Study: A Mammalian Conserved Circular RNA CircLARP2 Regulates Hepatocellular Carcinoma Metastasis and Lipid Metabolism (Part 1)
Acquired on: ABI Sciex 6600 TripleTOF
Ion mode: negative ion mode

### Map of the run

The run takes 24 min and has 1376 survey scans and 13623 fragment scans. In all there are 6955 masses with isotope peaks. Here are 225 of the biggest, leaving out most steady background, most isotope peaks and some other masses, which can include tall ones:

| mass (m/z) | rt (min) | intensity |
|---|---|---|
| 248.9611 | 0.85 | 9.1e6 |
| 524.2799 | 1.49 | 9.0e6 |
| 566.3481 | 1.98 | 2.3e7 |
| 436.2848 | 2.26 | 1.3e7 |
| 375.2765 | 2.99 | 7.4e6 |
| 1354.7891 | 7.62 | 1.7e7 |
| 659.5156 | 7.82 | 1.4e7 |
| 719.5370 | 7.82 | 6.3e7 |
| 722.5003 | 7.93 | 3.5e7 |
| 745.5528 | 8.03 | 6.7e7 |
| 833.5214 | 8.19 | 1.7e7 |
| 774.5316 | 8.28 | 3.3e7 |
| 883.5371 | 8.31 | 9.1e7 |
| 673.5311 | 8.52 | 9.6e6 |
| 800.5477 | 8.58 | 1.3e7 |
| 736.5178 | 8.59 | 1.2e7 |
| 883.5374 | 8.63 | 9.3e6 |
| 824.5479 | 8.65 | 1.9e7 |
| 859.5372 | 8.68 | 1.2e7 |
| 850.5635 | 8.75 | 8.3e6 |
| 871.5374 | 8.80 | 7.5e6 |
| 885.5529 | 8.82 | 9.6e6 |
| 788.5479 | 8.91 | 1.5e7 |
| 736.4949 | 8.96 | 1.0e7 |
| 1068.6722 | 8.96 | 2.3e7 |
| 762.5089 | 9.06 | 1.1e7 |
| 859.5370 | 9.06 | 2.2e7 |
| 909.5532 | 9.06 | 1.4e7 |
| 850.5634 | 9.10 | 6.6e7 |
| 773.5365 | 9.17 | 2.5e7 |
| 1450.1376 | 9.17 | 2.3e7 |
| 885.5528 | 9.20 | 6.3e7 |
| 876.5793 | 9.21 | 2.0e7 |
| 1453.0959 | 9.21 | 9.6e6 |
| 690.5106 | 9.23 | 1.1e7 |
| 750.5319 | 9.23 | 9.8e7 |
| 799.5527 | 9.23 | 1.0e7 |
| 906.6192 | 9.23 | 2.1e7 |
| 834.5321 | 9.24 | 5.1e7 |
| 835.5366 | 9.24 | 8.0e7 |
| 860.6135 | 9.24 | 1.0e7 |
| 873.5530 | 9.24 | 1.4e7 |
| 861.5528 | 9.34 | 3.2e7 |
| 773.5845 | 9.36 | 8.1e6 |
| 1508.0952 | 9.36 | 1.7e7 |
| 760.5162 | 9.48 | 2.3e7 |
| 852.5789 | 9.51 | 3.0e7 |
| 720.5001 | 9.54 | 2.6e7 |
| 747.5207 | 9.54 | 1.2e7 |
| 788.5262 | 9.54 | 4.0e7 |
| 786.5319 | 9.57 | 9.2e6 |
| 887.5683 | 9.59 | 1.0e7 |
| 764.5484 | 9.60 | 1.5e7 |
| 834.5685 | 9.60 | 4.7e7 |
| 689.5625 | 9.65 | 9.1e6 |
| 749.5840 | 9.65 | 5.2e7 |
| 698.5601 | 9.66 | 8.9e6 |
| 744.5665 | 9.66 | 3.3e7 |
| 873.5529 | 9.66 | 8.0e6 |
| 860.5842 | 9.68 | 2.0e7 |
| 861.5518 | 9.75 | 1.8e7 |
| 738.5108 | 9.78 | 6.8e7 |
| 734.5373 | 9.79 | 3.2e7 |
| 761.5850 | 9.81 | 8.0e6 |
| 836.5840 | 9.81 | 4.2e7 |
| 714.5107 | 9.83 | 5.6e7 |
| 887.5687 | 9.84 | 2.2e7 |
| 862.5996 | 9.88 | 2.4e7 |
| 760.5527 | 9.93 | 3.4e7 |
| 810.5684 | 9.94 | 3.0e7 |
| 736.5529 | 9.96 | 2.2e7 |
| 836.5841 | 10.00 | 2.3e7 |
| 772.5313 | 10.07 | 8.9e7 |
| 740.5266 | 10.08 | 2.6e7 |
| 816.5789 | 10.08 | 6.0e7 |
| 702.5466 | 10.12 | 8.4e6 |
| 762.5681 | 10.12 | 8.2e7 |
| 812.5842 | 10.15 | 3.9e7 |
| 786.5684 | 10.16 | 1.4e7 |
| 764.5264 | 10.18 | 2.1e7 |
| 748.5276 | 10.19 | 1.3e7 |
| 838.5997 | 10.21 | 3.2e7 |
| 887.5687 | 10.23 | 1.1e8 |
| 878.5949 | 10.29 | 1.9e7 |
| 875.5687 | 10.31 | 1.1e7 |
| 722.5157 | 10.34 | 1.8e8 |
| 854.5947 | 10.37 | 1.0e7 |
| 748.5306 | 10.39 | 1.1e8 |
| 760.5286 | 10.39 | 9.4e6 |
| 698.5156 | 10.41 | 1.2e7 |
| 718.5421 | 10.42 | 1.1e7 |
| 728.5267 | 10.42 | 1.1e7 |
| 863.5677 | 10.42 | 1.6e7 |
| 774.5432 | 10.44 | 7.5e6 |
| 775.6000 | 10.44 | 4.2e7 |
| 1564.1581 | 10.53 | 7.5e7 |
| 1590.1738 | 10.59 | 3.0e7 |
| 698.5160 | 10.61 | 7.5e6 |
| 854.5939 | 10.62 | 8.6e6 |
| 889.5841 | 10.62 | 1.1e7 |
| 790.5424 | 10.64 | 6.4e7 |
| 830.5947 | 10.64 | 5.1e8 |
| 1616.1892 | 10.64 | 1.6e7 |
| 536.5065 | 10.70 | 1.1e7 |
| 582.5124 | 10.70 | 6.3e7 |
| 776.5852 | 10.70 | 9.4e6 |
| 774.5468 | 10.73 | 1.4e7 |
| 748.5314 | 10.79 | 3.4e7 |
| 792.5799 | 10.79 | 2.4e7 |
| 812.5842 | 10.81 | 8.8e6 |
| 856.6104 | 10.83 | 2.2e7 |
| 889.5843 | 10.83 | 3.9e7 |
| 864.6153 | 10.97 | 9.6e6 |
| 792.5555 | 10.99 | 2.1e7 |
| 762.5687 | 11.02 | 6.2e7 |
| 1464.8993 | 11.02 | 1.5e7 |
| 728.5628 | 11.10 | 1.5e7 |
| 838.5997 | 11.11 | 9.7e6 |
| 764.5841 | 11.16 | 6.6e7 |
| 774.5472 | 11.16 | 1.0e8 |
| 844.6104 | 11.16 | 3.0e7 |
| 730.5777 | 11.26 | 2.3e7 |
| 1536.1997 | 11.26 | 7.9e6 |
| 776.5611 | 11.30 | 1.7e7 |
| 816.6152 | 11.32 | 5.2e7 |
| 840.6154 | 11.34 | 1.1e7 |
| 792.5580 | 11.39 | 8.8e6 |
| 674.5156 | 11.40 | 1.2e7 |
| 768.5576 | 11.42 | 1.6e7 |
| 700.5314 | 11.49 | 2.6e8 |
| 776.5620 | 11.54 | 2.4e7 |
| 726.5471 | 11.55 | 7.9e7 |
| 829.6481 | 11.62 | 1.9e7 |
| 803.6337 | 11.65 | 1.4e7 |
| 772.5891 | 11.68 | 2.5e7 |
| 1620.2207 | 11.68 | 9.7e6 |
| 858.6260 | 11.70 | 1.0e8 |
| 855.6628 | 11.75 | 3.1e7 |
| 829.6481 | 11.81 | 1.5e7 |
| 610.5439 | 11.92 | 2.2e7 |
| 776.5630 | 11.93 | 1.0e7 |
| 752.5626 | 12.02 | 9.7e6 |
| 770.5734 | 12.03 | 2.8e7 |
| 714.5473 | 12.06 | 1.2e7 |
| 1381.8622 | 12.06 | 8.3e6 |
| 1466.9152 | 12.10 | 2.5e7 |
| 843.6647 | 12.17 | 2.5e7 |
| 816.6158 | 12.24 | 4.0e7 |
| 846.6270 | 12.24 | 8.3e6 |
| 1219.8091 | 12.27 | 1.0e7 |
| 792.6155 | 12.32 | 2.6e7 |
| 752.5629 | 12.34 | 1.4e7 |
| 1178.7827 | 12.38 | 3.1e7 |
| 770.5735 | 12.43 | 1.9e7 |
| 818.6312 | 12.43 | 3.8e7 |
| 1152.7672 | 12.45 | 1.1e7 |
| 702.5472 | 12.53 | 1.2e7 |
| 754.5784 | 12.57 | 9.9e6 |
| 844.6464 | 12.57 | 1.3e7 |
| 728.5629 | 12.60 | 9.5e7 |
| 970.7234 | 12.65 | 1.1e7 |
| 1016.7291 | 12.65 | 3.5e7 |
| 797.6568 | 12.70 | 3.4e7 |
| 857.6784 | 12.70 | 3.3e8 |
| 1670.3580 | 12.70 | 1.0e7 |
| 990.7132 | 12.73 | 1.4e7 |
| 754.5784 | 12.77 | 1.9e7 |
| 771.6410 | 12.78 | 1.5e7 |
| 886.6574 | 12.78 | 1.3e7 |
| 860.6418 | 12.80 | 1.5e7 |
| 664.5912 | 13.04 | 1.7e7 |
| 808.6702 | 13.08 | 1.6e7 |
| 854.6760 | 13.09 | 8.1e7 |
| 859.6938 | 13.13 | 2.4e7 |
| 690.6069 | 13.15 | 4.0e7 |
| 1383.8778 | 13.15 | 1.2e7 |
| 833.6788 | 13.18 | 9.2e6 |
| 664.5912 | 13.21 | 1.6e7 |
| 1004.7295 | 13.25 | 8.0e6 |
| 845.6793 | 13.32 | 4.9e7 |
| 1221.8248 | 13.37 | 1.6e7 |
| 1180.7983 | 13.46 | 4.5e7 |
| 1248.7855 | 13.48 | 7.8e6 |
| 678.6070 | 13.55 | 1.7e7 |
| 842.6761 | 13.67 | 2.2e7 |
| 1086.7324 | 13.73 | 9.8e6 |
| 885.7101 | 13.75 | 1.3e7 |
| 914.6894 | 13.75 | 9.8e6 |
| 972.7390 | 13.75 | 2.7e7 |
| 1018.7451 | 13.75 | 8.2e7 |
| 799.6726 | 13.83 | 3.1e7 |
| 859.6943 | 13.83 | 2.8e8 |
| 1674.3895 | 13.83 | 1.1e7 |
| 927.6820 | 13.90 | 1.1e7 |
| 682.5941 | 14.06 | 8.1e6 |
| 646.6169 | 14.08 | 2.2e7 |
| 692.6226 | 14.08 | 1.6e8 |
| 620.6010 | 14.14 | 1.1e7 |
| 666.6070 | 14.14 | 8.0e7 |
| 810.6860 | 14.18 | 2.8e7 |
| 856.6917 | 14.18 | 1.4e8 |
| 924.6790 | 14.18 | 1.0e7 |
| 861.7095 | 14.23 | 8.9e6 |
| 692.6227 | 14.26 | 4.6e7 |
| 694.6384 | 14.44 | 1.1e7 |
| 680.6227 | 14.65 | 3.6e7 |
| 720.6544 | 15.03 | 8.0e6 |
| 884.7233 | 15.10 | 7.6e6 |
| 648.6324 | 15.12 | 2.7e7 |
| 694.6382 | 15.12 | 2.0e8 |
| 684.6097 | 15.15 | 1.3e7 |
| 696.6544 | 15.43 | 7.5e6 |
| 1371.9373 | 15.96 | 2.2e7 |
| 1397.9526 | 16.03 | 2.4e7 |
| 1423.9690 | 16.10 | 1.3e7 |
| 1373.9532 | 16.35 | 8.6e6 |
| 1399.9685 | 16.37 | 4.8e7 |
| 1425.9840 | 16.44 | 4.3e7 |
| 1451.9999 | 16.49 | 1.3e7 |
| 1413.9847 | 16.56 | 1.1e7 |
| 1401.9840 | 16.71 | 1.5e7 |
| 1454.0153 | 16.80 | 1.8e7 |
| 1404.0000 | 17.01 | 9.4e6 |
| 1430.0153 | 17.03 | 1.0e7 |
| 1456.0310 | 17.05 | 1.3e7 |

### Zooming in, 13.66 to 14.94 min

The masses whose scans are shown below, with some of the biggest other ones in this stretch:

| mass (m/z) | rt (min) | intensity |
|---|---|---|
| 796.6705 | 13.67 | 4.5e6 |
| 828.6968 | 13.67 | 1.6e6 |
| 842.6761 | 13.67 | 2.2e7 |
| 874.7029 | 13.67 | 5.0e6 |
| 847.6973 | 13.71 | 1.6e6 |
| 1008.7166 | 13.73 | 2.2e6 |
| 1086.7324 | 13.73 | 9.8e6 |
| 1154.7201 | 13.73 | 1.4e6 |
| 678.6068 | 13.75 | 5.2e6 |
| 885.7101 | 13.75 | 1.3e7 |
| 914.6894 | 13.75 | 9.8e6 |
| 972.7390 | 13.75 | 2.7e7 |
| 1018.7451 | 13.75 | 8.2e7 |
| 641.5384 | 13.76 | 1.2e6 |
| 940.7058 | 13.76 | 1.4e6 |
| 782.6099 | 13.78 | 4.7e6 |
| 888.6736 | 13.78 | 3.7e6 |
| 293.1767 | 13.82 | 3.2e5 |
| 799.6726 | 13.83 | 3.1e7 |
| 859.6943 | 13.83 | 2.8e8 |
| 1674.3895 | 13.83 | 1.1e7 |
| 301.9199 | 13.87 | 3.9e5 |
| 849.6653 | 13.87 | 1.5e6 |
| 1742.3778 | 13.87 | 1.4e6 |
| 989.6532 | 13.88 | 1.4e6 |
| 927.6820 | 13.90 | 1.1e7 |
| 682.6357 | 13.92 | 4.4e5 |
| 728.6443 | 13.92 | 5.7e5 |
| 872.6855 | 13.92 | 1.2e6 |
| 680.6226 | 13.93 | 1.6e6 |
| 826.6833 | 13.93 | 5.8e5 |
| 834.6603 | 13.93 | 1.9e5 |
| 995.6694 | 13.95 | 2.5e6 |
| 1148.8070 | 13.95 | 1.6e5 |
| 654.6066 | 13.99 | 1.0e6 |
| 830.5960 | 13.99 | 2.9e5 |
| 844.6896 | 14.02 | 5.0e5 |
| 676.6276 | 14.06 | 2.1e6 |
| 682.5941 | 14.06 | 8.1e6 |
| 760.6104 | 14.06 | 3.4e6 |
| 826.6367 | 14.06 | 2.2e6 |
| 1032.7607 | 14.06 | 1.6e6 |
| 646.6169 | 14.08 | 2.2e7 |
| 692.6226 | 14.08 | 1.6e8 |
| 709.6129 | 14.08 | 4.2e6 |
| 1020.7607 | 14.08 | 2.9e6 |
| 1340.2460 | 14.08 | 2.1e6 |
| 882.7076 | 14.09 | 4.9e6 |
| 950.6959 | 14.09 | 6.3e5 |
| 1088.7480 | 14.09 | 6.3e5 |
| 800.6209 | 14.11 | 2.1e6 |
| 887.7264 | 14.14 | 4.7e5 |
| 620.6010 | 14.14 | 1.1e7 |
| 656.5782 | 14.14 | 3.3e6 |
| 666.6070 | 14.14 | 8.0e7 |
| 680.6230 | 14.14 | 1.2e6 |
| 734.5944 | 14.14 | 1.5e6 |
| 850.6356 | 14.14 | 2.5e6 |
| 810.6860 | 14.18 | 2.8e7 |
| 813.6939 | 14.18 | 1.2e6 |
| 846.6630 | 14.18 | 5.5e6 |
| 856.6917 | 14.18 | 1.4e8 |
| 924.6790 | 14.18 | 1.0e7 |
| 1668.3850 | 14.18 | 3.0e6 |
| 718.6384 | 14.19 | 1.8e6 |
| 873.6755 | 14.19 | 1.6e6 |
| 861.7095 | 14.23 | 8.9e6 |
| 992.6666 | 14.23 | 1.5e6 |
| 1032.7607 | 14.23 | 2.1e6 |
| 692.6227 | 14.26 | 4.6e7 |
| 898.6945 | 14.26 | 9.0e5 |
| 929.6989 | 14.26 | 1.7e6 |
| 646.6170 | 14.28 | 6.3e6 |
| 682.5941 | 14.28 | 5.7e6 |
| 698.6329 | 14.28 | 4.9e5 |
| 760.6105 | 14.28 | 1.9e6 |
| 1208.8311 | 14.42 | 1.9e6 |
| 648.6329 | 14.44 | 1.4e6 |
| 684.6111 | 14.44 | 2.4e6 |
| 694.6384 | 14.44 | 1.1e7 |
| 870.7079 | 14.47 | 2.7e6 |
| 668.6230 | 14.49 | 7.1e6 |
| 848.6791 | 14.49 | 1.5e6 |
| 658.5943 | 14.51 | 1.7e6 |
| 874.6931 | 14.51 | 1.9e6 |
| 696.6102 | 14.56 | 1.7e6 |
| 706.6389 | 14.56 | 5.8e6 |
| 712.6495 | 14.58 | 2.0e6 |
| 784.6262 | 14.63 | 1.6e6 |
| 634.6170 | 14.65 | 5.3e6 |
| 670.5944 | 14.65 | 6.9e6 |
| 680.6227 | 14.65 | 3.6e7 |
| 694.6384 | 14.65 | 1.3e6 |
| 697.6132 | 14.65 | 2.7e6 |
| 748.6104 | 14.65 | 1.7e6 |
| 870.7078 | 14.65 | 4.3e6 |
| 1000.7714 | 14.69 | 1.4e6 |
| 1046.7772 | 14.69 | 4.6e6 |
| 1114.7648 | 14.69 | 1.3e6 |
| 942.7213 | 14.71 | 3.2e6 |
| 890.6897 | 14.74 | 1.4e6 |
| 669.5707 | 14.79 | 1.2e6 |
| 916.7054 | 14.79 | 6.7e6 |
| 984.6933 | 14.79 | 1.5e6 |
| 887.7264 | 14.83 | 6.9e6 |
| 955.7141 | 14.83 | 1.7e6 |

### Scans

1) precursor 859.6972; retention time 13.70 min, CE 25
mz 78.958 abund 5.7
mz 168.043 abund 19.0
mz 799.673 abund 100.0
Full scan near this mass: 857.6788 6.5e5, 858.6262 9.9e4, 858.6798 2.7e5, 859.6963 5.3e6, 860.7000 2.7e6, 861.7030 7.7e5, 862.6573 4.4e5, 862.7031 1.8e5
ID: Peaks explained: 799.673 C46H92N2O6P-, 168.043 C4H11NO4P-. [M+HCOO]- of SM 42:1;O2, C47H95N2O6P (rule-based lipid annotation).

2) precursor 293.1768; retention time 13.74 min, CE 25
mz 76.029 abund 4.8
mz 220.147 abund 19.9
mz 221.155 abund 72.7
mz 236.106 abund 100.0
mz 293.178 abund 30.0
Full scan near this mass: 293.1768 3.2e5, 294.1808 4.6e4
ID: Ion C17H25O4-, likely [M-H]- of C17H26O4; structure open.
Structure candidates for C17H26O4 [M-H]-, most likely first: CC(C)(C)C1=CC(O)(CCC(=O)O)C=C(C(C)(C)C)C1=O: 0.18; CCOC(=O)C1=CC(O)(C(C)(C)C)C(=O)C(C(C)(C)C)=C1: 0.04; (3,5-ditert-butyl-4-hydroxyphenyl) 3-hydroxypropanoate, CC(C)(C)c1cc(OC(=O)CCO)cc(C(C)(C)C)c1O: 0.04; not listed: 0.74

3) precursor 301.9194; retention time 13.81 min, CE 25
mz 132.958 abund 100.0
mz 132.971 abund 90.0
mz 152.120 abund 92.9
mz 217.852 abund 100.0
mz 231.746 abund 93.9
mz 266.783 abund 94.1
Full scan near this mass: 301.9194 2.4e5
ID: Reads as inorganic or metal-containing ion.

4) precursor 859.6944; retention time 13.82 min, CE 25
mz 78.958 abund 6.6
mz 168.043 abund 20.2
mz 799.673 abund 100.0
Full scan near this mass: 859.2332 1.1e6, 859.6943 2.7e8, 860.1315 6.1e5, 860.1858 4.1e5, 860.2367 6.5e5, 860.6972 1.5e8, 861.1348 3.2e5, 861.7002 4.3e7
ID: Precursor loses C2H4O2 to 799.673. Peaks explained: 799.673 C46H92N2O6P-, 168.043 C4H11NO4P-. Ion C48H96N2O8P-, likely [M+HCOO]- of C47H95N2O6P; structure open.

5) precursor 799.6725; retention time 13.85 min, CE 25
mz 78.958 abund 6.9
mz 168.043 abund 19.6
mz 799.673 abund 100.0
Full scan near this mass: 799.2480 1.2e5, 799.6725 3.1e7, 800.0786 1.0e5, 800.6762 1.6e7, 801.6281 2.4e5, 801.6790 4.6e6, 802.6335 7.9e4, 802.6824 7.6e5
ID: Comes out with scan 1, which has this ion among its fragments, so it may be a piece broken off in the ion source. Going by this scan only: Ion C46H92N2O6P-, likely [M-H]- of C46H93N2O6P; structure open.

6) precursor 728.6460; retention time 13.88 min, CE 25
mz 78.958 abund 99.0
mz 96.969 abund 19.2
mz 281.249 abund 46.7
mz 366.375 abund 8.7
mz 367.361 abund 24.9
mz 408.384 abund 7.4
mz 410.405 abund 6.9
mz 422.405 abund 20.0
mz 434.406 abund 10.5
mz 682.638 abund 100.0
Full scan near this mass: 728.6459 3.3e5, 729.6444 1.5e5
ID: Precursor loses CH2O2 to 682.638. Ion formula probably C43H86NO7-. Another ion of the same compound would help confirm this.

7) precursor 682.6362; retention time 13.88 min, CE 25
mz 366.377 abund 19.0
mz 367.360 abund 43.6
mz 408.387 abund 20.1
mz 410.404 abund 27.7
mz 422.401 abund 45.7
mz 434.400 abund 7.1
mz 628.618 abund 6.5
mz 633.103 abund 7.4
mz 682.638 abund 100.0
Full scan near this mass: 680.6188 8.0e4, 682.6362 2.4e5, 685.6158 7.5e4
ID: Fragment formulas: 422.401 C27H52NO2-, 408.387 C26H50NO2-, 367.360 C24H47O2-. Ion formula probably C42H84NO5-. Likely class: Sphingolipids.

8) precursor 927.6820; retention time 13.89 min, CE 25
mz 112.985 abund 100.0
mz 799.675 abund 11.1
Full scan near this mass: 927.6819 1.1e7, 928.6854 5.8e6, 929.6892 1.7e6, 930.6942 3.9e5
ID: The ion is C49H97N2NaO10P-. Another ion of the same compound would help confirm this.

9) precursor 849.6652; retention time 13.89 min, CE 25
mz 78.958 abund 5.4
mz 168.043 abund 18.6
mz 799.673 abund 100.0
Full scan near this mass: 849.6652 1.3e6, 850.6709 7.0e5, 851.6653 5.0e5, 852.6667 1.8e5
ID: Appears at about the same time as scan 1, and together they fit one molecule, C47H95N2O6P, as [M+HCOO]- there and [M+Cl]- here. So this ion is probably C47H95ClN2O6P-.

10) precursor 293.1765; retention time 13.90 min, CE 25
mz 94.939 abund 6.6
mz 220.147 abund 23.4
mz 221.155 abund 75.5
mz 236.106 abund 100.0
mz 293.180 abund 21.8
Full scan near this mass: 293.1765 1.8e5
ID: Ion C17H25O4-, likely [M-H]- of C17H26O4; structure open.
Structure candidates for C17H26O4 [M-H]-, most likely first: CC(C)(C)C1=CC(O)(CCC(=O)O)C=C(C(C)(C)C)C1=O: 0.18; CCOC(=O)C1=CC(O)(C(C)(C)C)C(=O)C(C(C)(C)C)=C1: 0.04; (3,5-ditert-butyl-4-hydroxyphenyl) 3-hydroxypropanoate, CC(C)(C)c1cc(OC(=O)CCO)cc(C(C)(C)C)c1O: 0.04; not listed: 0.74

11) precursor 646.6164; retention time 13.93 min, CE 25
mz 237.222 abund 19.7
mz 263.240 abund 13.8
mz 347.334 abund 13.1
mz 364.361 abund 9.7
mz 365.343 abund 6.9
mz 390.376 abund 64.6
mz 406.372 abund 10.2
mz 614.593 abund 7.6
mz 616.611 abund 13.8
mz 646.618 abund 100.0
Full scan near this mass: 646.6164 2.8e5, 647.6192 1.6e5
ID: Fragments: 390.376 C26H48NO-, 237.222 C16H29O-. The ion is C42H80NO3-. Likely class: Sphingolipids.

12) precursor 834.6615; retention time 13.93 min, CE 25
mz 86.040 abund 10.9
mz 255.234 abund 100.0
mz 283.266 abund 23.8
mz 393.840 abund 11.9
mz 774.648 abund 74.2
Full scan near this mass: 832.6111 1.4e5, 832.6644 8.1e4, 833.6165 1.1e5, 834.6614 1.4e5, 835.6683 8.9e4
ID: Fragment formulas: 283.266 C18H35O2-, 255.234 C16H31O2-. Tentatively the lipid PE O-40:0 (C45H92NO7P, [M+HCOO]-).

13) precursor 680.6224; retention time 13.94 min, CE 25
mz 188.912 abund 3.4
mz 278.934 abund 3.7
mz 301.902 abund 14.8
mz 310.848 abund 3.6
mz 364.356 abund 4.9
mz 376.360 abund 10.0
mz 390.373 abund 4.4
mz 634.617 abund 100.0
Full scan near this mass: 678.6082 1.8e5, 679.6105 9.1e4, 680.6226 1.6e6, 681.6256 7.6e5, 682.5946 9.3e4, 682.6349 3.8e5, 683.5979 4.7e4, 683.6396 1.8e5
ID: Precursor loses CH2O2 to 634.617. The ion is C42H82NO5-. A better scan would help confirm this.

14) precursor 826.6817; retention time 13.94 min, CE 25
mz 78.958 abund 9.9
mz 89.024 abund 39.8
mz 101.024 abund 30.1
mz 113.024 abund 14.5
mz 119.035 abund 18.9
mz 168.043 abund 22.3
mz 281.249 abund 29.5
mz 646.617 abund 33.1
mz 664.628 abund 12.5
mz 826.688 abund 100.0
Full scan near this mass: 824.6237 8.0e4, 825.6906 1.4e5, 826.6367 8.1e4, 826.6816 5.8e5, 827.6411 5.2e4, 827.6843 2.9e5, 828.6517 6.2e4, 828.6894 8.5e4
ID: Precursor loses C6H10O5 to 664.628, C6H12O6 to 646.617.

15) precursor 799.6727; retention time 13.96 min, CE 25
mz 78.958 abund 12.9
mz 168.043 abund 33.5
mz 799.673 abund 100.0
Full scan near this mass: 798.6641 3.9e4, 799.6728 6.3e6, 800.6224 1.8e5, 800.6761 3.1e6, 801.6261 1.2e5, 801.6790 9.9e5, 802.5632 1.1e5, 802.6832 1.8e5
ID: This mass peaks at the same time as that of scan 1, whose fragments include this mass, so it may be a piece formed before the scan. Without that clue: Ion C46H92N2O6P-, likely [M-H]- of C46H93N2O6P; structure open.

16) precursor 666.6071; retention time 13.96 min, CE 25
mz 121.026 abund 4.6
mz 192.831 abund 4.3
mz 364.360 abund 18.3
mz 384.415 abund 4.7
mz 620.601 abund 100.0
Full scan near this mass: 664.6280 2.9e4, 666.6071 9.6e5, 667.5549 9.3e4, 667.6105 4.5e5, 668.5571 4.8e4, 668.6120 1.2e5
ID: Assigned ions: 620.601 C40H78NO3-, 364.360 C24H46NO-. The ion is C41H80NO5-. Likely class: Sphingolipids.

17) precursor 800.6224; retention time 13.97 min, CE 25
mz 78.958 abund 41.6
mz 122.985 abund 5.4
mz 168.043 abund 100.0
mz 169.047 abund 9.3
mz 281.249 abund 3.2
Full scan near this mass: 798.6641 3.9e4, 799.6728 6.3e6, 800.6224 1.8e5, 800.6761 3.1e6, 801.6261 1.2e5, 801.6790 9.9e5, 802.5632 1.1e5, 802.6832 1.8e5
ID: The ion is C45H87NO8P-. Likely class: Glycerophospholipids. A better scan would help confirm this. The spectrum may be mixed.

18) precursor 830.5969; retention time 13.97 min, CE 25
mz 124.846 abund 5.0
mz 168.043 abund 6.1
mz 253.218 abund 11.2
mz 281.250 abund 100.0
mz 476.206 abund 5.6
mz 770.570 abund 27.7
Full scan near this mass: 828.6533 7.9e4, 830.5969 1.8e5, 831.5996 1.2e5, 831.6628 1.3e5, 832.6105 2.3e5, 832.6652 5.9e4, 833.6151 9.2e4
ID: Lipid: PC 18:1_18:1 (C44H84NO8P, [M+HCOO]-).

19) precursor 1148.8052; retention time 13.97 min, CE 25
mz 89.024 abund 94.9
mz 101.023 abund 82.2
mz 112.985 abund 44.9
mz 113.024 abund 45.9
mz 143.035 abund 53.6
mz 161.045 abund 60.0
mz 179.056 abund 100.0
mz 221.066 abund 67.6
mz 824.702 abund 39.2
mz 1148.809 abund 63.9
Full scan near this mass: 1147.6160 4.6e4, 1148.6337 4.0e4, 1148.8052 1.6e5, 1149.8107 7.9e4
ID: Ion C61H114NO18-, likely [M-H]- of C61H115NO18; structure open. Likely class: Sphingolipids. Another ion of the same compound would help confirm this.

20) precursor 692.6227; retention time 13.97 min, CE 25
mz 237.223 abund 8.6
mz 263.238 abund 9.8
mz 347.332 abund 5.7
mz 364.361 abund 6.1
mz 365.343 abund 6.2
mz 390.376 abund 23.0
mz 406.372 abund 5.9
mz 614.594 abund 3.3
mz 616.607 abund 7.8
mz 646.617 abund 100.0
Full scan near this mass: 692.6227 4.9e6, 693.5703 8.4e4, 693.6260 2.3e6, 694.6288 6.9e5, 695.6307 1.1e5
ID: Appears at about the same time as scan 11, and together they fit one molecule, C42H81NO3, as [M-H]- there and [M+HCOO]- here. That would make the ion C43H82NO5-.

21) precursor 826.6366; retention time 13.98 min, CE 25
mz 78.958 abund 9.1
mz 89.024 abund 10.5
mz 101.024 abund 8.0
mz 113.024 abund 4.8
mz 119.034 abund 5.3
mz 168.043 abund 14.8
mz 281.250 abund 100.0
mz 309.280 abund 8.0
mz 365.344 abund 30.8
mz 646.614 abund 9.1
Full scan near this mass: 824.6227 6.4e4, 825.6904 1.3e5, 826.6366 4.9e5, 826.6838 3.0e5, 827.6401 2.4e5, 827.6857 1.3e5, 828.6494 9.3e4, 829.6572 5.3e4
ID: Peaks explained: 365.344 C24H45O2-, 309.280 C20H37O2-, 281.250 C18H33O2-, 168.043 C4H11NO4P-. phosphatidylethanolamine; PE 18:1_24:1; C47H90NO8P; [M-H]-.

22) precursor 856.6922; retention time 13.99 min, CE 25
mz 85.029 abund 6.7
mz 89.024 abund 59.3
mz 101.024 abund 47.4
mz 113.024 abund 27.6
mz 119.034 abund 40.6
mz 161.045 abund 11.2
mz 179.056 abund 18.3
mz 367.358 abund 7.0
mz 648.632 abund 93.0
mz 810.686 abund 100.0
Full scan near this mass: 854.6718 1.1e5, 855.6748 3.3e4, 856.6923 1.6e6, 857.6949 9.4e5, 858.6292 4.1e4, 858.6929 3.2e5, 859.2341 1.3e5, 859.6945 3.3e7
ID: Peaks explained: 810.686 C48H92NO8-, 648.632 C42H82NO3-, 179.056 C6H11O6-, 119.034 C4H7O4-. The ion is C49H94NO10-.

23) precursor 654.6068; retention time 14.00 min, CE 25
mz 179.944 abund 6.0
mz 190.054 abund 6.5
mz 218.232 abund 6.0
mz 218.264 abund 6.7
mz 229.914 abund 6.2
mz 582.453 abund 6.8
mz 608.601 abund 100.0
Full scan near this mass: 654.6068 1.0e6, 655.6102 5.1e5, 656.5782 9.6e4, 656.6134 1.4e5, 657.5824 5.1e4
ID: The ion is C40H80NO5-. Likely class: Sphingolipids.

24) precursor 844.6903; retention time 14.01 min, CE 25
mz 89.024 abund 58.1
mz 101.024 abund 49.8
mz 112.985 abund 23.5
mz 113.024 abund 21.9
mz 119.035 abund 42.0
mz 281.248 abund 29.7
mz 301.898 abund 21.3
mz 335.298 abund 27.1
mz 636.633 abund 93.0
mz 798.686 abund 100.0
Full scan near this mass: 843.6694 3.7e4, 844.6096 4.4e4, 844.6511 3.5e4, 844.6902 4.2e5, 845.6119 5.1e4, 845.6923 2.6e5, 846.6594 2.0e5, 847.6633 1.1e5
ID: Peaks explained: 798.686 C47H92NO8-, 636.633 C41H82NO3-. The ion is C48H94NO10-.

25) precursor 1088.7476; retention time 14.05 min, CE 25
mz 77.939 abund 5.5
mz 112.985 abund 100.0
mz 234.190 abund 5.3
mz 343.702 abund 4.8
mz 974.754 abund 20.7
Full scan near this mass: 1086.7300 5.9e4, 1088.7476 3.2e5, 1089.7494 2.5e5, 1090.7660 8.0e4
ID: The ion is C56H105F3NO15-. Another ion of the same compound would help confirm this.

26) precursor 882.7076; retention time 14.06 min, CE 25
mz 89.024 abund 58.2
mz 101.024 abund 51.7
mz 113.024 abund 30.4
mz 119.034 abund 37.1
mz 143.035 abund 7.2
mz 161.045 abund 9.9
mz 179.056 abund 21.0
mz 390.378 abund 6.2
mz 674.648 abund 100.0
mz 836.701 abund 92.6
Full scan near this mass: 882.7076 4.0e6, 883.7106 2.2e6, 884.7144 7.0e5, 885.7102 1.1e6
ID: Fragment formulas: 836.701 C50H94NO8-, 674.648 C44H84NO3-, 179.056 C6H11O6-, 143.035 C6H7O4-. The ion is C51H96NO10-.

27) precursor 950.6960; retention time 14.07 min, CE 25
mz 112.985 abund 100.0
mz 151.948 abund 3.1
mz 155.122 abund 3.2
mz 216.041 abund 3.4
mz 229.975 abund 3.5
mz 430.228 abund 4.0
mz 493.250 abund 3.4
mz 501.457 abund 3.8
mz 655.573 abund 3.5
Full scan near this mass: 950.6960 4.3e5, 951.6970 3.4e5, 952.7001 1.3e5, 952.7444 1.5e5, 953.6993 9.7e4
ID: The ion is C52H95F3NO10-. Likely class: Sphingolipids. Another ion of the same compound would help confirm this.

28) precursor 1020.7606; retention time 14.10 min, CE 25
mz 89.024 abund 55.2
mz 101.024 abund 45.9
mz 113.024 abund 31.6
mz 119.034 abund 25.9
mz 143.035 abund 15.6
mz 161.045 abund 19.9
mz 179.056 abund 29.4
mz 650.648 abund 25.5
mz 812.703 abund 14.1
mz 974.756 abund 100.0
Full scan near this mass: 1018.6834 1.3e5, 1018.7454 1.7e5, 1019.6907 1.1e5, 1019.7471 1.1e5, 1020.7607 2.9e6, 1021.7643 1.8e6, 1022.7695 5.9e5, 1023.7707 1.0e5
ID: Fragment formulas: 974.756 C54H104NO13-, 179.056 C6H11O6-. The ion is C55H106NO15-. Likely class: Sphingolipids.

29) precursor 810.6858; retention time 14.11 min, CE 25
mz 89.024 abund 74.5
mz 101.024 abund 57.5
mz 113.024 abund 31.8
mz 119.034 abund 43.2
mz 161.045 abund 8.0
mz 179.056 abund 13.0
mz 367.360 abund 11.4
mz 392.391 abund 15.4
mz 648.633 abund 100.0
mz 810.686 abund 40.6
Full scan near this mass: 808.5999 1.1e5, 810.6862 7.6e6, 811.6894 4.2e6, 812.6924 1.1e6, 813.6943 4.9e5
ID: Appears at about the same time as scan 22, and the two masses fit one molecule, C48H93NO8, as [M+HCOO]- there and [M-H]- here. Assigned ions: 648.633 C42H82NO3-, 119.034 C4H7O4-. Lipid HexCer 42:1;O2 (C48H93NO8, [M-H]-); chains and positions are not fixed.

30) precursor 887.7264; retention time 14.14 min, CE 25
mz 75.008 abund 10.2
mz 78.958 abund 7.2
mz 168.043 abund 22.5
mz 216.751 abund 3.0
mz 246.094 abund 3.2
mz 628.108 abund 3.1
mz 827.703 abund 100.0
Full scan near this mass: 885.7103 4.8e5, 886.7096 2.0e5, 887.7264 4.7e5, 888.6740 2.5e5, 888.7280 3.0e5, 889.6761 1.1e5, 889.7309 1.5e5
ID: Fragment formulas: 827.703 C48H96N2O6P-, 168.043 C4H11NO4P-, 78.958 O3P-. Level 3: SM 44:1;O2 | C49H99N2O6P | [M+HCOO]-. Sum composition; the individual chains are not resolved.

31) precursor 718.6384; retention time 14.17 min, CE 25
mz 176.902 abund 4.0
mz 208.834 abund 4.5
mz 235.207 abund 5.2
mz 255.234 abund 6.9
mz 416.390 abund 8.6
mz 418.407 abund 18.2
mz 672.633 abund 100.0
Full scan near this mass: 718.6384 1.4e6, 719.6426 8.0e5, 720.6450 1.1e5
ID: Assigned product ions: 672.633 C44H82NO3-, 418.407 C28H52NO-, 416.390 C28H50NO-, 255.234 C16H31O2-, 235.207 C16H27O-. The ion is C45H84NO5-.

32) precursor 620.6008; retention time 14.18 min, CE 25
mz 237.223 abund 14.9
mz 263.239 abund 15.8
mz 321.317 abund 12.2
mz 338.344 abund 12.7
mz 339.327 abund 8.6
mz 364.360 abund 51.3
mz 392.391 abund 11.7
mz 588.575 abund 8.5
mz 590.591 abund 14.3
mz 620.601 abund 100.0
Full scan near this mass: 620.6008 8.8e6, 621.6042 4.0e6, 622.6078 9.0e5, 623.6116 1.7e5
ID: This mass peaks at the same time as that of scan 16, and together they fit one molecule, C40H79NO3, as [M+HCOO]- there and [M-H]- here. Neutral losses: CH2O (formaldehyde) to 590.591. Tentative: Cer 40:1;O2 (C40H79NO3, [M-H]-).

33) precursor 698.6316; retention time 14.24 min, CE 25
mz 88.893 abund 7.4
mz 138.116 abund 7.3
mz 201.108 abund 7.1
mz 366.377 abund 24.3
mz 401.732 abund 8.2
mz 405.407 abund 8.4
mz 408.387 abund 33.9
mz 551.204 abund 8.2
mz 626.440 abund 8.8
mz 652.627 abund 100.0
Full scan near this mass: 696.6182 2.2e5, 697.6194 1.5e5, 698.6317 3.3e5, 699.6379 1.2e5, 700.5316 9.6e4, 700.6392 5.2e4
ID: The ion is C42H84NO6-. Likely class: Sphingolipids.

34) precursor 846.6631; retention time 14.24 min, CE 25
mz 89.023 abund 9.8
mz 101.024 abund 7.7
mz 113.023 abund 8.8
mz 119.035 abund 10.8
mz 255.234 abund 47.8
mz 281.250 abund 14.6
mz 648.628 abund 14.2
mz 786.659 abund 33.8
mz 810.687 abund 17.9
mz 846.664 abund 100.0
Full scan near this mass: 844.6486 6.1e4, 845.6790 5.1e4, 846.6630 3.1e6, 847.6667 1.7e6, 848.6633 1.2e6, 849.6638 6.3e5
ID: Elutes with scan 29, and together they fit one molecule, C48H93NO8, as [M-H]- there and [M+Cl]- here. So this ion is probably C48H93ClNO8-.

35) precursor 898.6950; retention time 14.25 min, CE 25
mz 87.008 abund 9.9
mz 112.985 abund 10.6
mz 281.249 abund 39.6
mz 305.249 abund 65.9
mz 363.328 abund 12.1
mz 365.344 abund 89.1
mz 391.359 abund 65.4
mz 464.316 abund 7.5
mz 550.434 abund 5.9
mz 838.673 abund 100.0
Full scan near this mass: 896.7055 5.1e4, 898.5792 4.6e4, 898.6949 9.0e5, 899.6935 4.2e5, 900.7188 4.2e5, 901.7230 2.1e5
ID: The ion is C51H97NO9P-.

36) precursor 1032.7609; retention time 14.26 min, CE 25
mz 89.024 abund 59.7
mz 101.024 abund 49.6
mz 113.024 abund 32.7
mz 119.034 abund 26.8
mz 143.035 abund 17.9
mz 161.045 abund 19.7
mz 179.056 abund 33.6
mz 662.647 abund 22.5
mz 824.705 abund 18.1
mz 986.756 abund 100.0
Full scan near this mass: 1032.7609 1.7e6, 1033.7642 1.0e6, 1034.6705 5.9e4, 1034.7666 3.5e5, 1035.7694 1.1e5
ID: Assigned product ions: 986.756 C55H104NO13-, 662.647 C43H84NO3-, 179.056 C6H11O6-, 119.034 C4H7O4-. The ion is C56H106NO15-. Likely class: Sphingolipids.

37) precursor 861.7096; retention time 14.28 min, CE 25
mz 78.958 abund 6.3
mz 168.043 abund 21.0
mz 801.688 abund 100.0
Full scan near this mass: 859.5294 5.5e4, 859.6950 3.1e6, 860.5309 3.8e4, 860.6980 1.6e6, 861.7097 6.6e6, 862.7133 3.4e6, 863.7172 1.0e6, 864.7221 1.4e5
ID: Assigned ions: 801.688 C46H94N2O6P-, 168.043 C4H11NO4P-. Lipid SM 42:0;O2 (C47H97N2O6P, [M+HCOO]-); chains and positions are not fixed.

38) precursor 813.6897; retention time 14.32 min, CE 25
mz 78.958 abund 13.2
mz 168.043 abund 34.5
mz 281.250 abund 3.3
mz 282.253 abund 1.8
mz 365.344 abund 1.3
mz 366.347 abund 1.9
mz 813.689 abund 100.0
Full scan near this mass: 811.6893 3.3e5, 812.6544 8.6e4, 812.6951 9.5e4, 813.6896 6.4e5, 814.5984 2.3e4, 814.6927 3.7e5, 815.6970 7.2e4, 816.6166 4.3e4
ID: Assigned ions: 281.250 C18H33O2-, 168.043 C4H11NO4P-. Tentatively the lipid SM 42:1;O2 (C47H95N2O6P, [M-H]-).

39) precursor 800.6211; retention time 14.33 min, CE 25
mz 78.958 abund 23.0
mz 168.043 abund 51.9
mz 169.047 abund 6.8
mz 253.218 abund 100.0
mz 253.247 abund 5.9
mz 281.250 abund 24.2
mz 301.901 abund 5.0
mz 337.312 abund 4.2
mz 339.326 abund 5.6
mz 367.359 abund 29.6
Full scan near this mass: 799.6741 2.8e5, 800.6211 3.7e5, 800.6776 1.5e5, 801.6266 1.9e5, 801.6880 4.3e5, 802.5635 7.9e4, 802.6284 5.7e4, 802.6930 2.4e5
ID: Peaks explained: 367.359 C24H47O2-, 281.250 C18H33O2-, 253.218 C16H29O2-, 168.043 C4H11NO4P-. phosphatidylethanolamine; PE 16:1_24:0; C45H88NO8P; [M-H]-.

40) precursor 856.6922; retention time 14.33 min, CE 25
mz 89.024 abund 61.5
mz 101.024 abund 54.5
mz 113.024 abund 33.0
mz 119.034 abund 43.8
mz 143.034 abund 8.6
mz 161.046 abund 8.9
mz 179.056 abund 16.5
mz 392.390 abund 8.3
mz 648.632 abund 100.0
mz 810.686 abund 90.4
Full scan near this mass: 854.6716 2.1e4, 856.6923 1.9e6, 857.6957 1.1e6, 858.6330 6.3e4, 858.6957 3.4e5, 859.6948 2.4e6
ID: This mass peaks at the same time as that of scan 29, and the two masses fit one molecule, C48H93NO8, as [M-H]- there and [M+HCOO]- here. So this ion is probably C49H94NO10-.

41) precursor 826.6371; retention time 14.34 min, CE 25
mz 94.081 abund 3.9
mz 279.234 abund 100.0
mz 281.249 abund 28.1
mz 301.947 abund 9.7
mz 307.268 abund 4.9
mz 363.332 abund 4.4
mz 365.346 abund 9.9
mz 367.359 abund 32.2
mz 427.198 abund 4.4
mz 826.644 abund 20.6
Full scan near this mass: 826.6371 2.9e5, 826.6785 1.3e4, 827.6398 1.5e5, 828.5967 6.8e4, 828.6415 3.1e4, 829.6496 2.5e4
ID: Fragment formulas: 367.359 C24H47O2-, 279.234 C18H31O2-. The ion is C47H89NO8P-. Likely class: Glycerophospholipids.

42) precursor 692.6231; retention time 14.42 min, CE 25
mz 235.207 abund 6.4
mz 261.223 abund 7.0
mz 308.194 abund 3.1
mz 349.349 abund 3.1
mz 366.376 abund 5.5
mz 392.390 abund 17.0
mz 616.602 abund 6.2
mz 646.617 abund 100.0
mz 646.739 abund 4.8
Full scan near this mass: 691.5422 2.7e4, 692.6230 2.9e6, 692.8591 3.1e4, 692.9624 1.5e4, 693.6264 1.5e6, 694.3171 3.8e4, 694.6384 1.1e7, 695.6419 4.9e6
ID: Peaks explained: 646.617 C42H80NO3-, 392.390 C26H50NO-, 366.376 C24H48NO-, 261.223 C18H29O-, 235.207 C16H27O-. The ion is C43H82NO5-.

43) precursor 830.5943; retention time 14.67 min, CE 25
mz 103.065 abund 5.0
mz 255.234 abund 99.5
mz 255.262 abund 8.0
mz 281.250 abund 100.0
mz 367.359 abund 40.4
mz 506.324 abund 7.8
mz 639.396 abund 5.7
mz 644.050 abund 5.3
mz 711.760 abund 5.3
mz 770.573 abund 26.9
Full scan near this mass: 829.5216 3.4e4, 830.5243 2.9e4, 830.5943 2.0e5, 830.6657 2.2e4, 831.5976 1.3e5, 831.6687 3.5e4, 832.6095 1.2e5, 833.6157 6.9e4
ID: Fragments: 770.573 C43H81NO8P-, 367.359 C24H47O2-, 281.250 C18H33O2-, 255.234 C16H31O2-. PC 18:1_18:1, C44H84NO8P, [M+HCOO]-; phosphatidylcholine by its class-specific fragments. Double-bond positions are not determined.

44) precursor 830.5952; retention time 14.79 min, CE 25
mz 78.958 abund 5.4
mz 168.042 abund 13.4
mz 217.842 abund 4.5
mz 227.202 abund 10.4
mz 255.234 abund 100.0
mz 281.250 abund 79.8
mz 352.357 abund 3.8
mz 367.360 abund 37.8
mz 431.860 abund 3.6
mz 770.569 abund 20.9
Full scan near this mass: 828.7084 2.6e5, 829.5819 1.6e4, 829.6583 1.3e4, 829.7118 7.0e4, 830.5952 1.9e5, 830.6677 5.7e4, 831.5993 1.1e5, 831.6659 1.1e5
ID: Fragment formulas: 281.250 C18H33O2-, 255.234 C16H31O2-. [M+HCOO]- of PC 18:1_18:1, C44H84NO8P (rule-based lipid annotation).

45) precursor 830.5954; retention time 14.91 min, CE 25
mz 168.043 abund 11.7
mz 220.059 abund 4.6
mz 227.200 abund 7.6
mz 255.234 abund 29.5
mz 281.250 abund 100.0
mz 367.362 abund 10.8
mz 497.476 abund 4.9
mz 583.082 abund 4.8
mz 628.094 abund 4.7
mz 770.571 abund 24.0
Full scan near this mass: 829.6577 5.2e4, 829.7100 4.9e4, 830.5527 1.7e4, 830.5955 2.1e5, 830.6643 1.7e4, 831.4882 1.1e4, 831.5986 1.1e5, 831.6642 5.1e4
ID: Fragment formulas: 770.571 C43H81NO8P-, 281.250 C18H33O2-, 255.234 C16H31O2-. The fragments point to phosphatidylcholine: PC 18:1_18:1, C44H84NO8P, [M+HCOO]-.

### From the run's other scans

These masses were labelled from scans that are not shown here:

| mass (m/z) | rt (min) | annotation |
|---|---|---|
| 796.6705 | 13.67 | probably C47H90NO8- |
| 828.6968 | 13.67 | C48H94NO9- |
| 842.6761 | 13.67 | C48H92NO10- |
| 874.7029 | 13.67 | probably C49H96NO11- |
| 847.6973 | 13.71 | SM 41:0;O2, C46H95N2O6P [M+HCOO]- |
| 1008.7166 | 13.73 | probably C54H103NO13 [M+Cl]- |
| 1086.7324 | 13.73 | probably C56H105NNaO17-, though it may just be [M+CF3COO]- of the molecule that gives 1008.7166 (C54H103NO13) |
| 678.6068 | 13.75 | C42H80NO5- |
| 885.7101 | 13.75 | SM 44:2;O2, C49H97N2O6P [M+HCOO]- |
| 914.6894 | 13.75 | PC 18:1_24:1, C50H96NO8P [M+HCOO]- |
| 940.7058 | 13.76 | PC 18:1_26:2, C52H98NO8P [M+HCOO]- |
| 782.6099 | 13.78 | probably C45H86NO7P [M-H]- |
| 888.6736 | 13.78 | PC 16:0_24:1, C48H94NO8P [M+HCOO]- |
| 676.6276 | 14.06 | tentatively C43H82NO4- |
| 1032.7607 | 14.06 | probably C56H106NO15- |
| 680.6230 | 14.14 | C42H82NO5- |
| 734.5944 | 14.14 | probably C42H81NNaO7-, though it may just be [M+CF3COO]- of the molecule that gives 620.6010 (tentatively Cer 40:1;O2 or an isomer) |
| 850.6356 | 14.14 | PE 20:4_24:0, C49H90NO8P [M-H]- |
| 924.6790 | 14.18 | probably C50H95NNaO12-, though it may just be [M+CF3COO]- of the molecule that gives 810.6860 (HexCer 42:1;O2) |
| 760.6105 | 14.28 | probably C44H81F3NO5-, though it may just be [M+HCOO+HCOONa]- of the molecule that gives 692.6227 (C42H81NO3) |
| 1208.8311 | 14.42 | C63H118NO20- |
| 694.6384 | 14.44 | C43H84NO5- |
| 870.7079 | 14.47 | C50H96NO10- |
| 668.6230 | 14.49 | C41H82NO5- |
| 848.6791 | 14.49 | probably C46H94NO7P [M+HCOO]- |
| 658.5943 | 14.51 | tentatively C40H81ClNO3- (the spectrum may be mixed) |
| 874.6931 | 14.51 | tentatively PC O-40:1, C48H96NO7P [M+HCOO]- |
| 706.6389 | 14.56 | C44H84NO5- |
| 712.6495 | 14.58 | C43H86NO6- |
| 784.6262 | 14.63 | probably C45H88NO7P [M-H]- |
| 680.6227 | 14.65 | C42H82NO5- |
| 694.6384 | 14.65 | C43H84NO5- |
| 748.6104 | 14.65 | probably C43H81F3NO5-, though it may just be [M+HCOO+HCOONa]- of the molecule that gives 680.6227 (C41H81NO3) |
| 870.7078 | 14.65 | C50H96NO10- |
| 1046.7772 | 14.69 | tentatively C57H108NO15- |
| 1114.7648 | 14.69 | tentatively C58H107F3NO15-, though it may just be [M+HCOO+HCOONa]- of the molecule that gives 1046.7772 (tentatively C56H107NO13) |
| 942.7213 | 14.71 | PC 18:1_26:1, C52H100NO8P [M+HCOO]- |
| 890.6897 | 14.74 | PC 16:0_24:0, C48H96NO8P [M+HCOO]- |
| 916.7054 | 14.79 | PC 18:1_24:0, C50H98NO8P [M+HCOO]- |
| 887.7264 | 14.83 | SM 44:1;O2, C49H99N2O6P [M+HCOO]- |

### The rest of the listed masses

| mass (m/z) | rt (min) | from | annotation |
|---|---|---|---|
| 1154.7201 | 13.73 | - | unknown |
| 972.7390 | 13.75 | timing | probably [M-H]- of the molecule that gives 1008.7166 (C54H103NO13) |
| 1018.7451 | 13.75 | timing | probably [M+HCOO]- of the molecule that gives 1008.7166 (C54H103NO13) |
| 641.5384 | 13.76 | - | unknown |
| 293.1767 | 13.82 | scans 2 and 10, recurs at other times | probably C17H26O4 [M-H]- (perhaps background, or a peak's tail) |
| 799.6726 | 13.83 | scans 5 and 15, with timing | C46H92N2O6P-, probably an in-source fragment of the molecule that gives 859.6943 (SM 42:1;O2) |
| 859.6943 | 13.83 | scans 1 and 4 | SM 42:1;O2, C47H95N2O6P [M+HCOO]- |
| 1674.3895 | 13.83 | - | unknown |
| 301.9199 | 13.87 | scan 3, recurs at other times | probably an inorganic or metal-containing ion (perhaps background, or a peak's tail) |
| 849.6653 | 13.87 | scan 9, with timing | probably [M+Cl]- of the molecule that gives 859.6943 (SM 42:1;O2) |
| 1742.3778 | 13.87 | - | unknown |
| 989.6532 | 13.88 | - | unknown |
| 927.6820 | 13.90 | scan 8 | probably C49H97N2NaO10P- |
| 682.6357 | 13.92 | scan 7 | tentatively C42H84NO5- |
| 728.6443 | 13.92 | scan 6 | tentatively C43H86NO7- |
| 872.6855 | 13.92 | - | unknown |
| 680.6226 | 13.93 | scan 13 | probably C42H82NO5- |
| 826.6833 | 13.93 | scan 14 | unknown |
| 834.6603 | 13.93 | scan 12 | tentatively PE O-40:0, C45H92NO7P [M+HCOO]- |
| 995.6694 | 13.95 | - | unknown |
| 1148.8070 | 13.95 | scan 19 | probably C61H115NO18 [M-H]- |
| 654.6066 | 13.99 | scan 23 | C40H80NO5- |
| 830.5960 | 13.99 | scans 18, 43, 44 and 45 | PC 18:1_18:1, C44H84NO8P [M+HCOO]- |
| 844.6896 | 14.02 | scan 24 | C48H94NO10- |
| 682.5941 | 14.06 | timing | probably [M+Cl]- of the molecule that gives 692.6226 (C42H81NO3) |
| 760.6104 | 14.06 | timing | probably [M+HCOO+HCOONa]- of the molecule that gives 692.6226 (C42H81NO3) |
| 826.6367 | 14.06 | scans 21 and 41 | PE 18:1_24:1, C47H90NO8P [M-H]- |
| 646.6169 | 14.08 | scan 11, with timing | probably [M-H]- of the molecule that gives 692.6226 (C42H81NO3) |
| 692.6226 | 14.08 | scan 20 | C43H82NO5-, which with 646.6169, 682.5941, 709.6129 and 760.6104 fits [M+HCOO]- of C42H81NO3 |
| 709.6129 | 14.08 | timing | probably [M+NO3]- of the molecule that gives 692.6226 (C42H81NO3) |
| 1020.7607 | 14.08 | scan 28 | C55H106NO15- |
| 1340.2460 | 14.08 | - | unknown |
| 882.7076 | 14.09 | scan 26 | C51H96NO10- |
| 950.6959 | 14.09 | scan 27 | probably C52H95F3NO10- |
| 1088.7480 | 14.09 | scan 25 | probably C56H105F3NO15- |
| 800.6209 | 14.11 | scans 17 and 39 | PE 16:1_24:0, C45H88NO8P [M-H]- |
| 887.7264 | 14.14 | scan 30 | SM 44:1;O2, C49H99N2O6P [M+HCOO]- |
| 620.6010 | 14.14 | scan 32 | tentatively Cer 40:1;O2 or an isomer, C40H79NO3 [M-H]- |
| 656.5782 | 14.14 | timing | probably [M+Cl]- of the molecule that gives 620.6010 (tentatively Cer 40:1;O2 or an isomer) |
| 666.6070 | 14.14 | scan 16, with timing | probably [M+HCOO]- of the molecule that gives 620.6010 (tentatively Cer 40:1;O2 or an isomer) |
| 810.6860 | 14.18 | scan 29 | HexCer 42:1;O2, C48H93NO8 [M-H]- |
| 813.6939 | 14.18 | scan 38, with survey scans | probably an isotope peak of 810.6860, and not the ion that its scan alone suggests |
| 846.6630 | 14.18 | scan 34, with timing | probably [M+Cl]- of the molecule that gives 810.6860 (HexCer 42:1;O2) |
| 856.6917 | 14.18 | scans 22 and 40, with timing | probably [M+HCOO]- of the molecule that gives 810.6860 (HexCer 42:1;O2) |
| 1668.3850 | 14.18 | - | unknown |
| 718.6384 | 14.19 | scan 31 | C45H84NO5- |
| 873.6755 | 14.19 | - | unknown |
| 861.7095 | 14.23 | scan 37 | SM 42:0;O2, C47H97N2O6P [M+HCOO]- |
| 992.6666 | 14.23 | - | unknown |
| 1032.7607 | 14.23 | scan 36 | C56H106NO15- |
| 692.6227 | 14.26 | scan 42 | C43H82NO5-, which with 646.6170 and 682.5941 fits [M+HCOO]- of C42H81NO3 |
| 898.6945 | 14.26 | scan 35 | C51H97NO9P- |
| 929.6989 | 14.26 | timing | probably [M+HCOO+HCOONa]- of the molecule that gives 861.7095 (SM 42:0;O2) |
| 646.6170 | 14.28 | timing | probably [M-H]- of the molecule that gives 692.6227 (C42H81NO3) |
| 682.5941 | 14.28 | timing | probably [M+Cl]- of the molecule that gives 692.6227 (C42H81NO3) |
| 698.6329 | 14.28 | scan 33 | C42H84NO6- |
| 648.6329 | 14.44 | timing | probably [M-H]- of the molecule that gives 694.6384 (C42H83NO3) |
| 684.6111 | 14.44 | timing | probably [M+Cl]- of the molecule that gives 694.6384 (C42H83NO3) |
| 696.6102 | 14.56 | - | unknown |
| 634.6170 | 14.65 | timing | probably [M-H]- of the molecule that gives 680.6227 (C41H81NO3) |
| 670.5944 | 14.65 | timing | probably [M+Cl]- of the molecule that gives 680.6227 (C41H81NO3) |
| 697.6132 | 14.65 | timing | probably [M+NO3]- of the molecule that gives 680.6227 (C41H81NO3) |
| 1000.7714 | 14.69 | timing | probably [M-H]- of the molecule that gives 1046.7772 (tentatively C56H107NO13) |
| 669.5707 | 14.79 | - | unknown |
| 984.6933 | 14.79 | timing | probably [M+HCOO+HCOONa]- of the molecule that gives 916.7054 (PC 18:1_24:0) |
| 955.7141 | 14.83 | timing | probably [M+HCOO+HCOONa]- of the molecule that gives 887.7264 (SM 44:1;O2) |

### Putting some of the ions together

- At 13.73 min, 3 masses probably come from one molecule, C54H103NO13: 1008.7166 [M+Cl]-, 972.7390 [M-H]- and 1018.7451 [M+HCOO]-.
- At 13.83 min, 3 masses probably come from one molecule, SM 42:1;O2 (C47H95N2O6P): 859.6943 [M+HCOO]-, 849.6653 [M+Cl]- and 799.6726 fragment.
- At 14.08 min, 5 masses probably come from one molecule, C42H81NO3: 692.6226 [M+HCOO]-, 646.6169 [M-H]-, 682.5941 [M+Cl]-, 709.6129 [M+NO3]- and 760.6104 [M+HCOO+HCOONa]-.
- At 14.14 min, 3 masses probably come from one molecule, tentatively Cer 40:1;O2 or an isomer (C40H79NO3): 620.6010 [M-H]-, 666.6070 [M+HCOO]- and 656.5782 [M+Cl]-.
- At 14.18 min, 3 masses probably come from one molecule, HexCer 42:1;O2 (C48H93NO8): 810.6860 [M-H]-, 856.6917 [M+HCOO]- and 846.6630 [M+Cl]-.
- At 14.23 min, 2 masses probably come from one molecule, SM 42:0;O2 (C47H97N2O6P): 861.7095 [M+HCOO]- and 929.6989 [M+HCOO+HCOONa]-.
- At 14.26 min, 3 masses probably come from one molecule, C42H81NO3: 692.6227 [M+HCOO]-, 646.6170 [M-H]- and 682.5941 [M+Cl]-.
- At 14.44 min, 3 masses probably come from one molecule, C42H83NO3: 694.6384 [M+HCOO]-, 648.6329 [M-H]- and 684.6111 [M+Cl]-.
- At 14.65 min, 4 masses probably come from one molecule, C41H81NO3: 680.6227 [M+HCOO]-, 634.6170 [M-H]-, 670.5944 [M+Cl]- and 697.6132 [M+NO3]-.
- At 14.69 min, 2 masses probably come from one molecule, C56H107NO13: 1046.7772 [M+HCOO]- and 1000.7714 [M-H]-.
- At 14.79 min, 2 masses probably come from one molecule, PC 18:1_24:0 (C50H98NO8P): 916.7054 [M+HCOO]- and 984.6933 [M+HCOO+HCOONa]-.
- At 14.83 min, 2 masses probably come from one molecule, SM 44:1;O2 (C49H99N2O6P): 887.7264 [M+HCOO]- and 955.7141 [M+HCOO+HCOONa]-.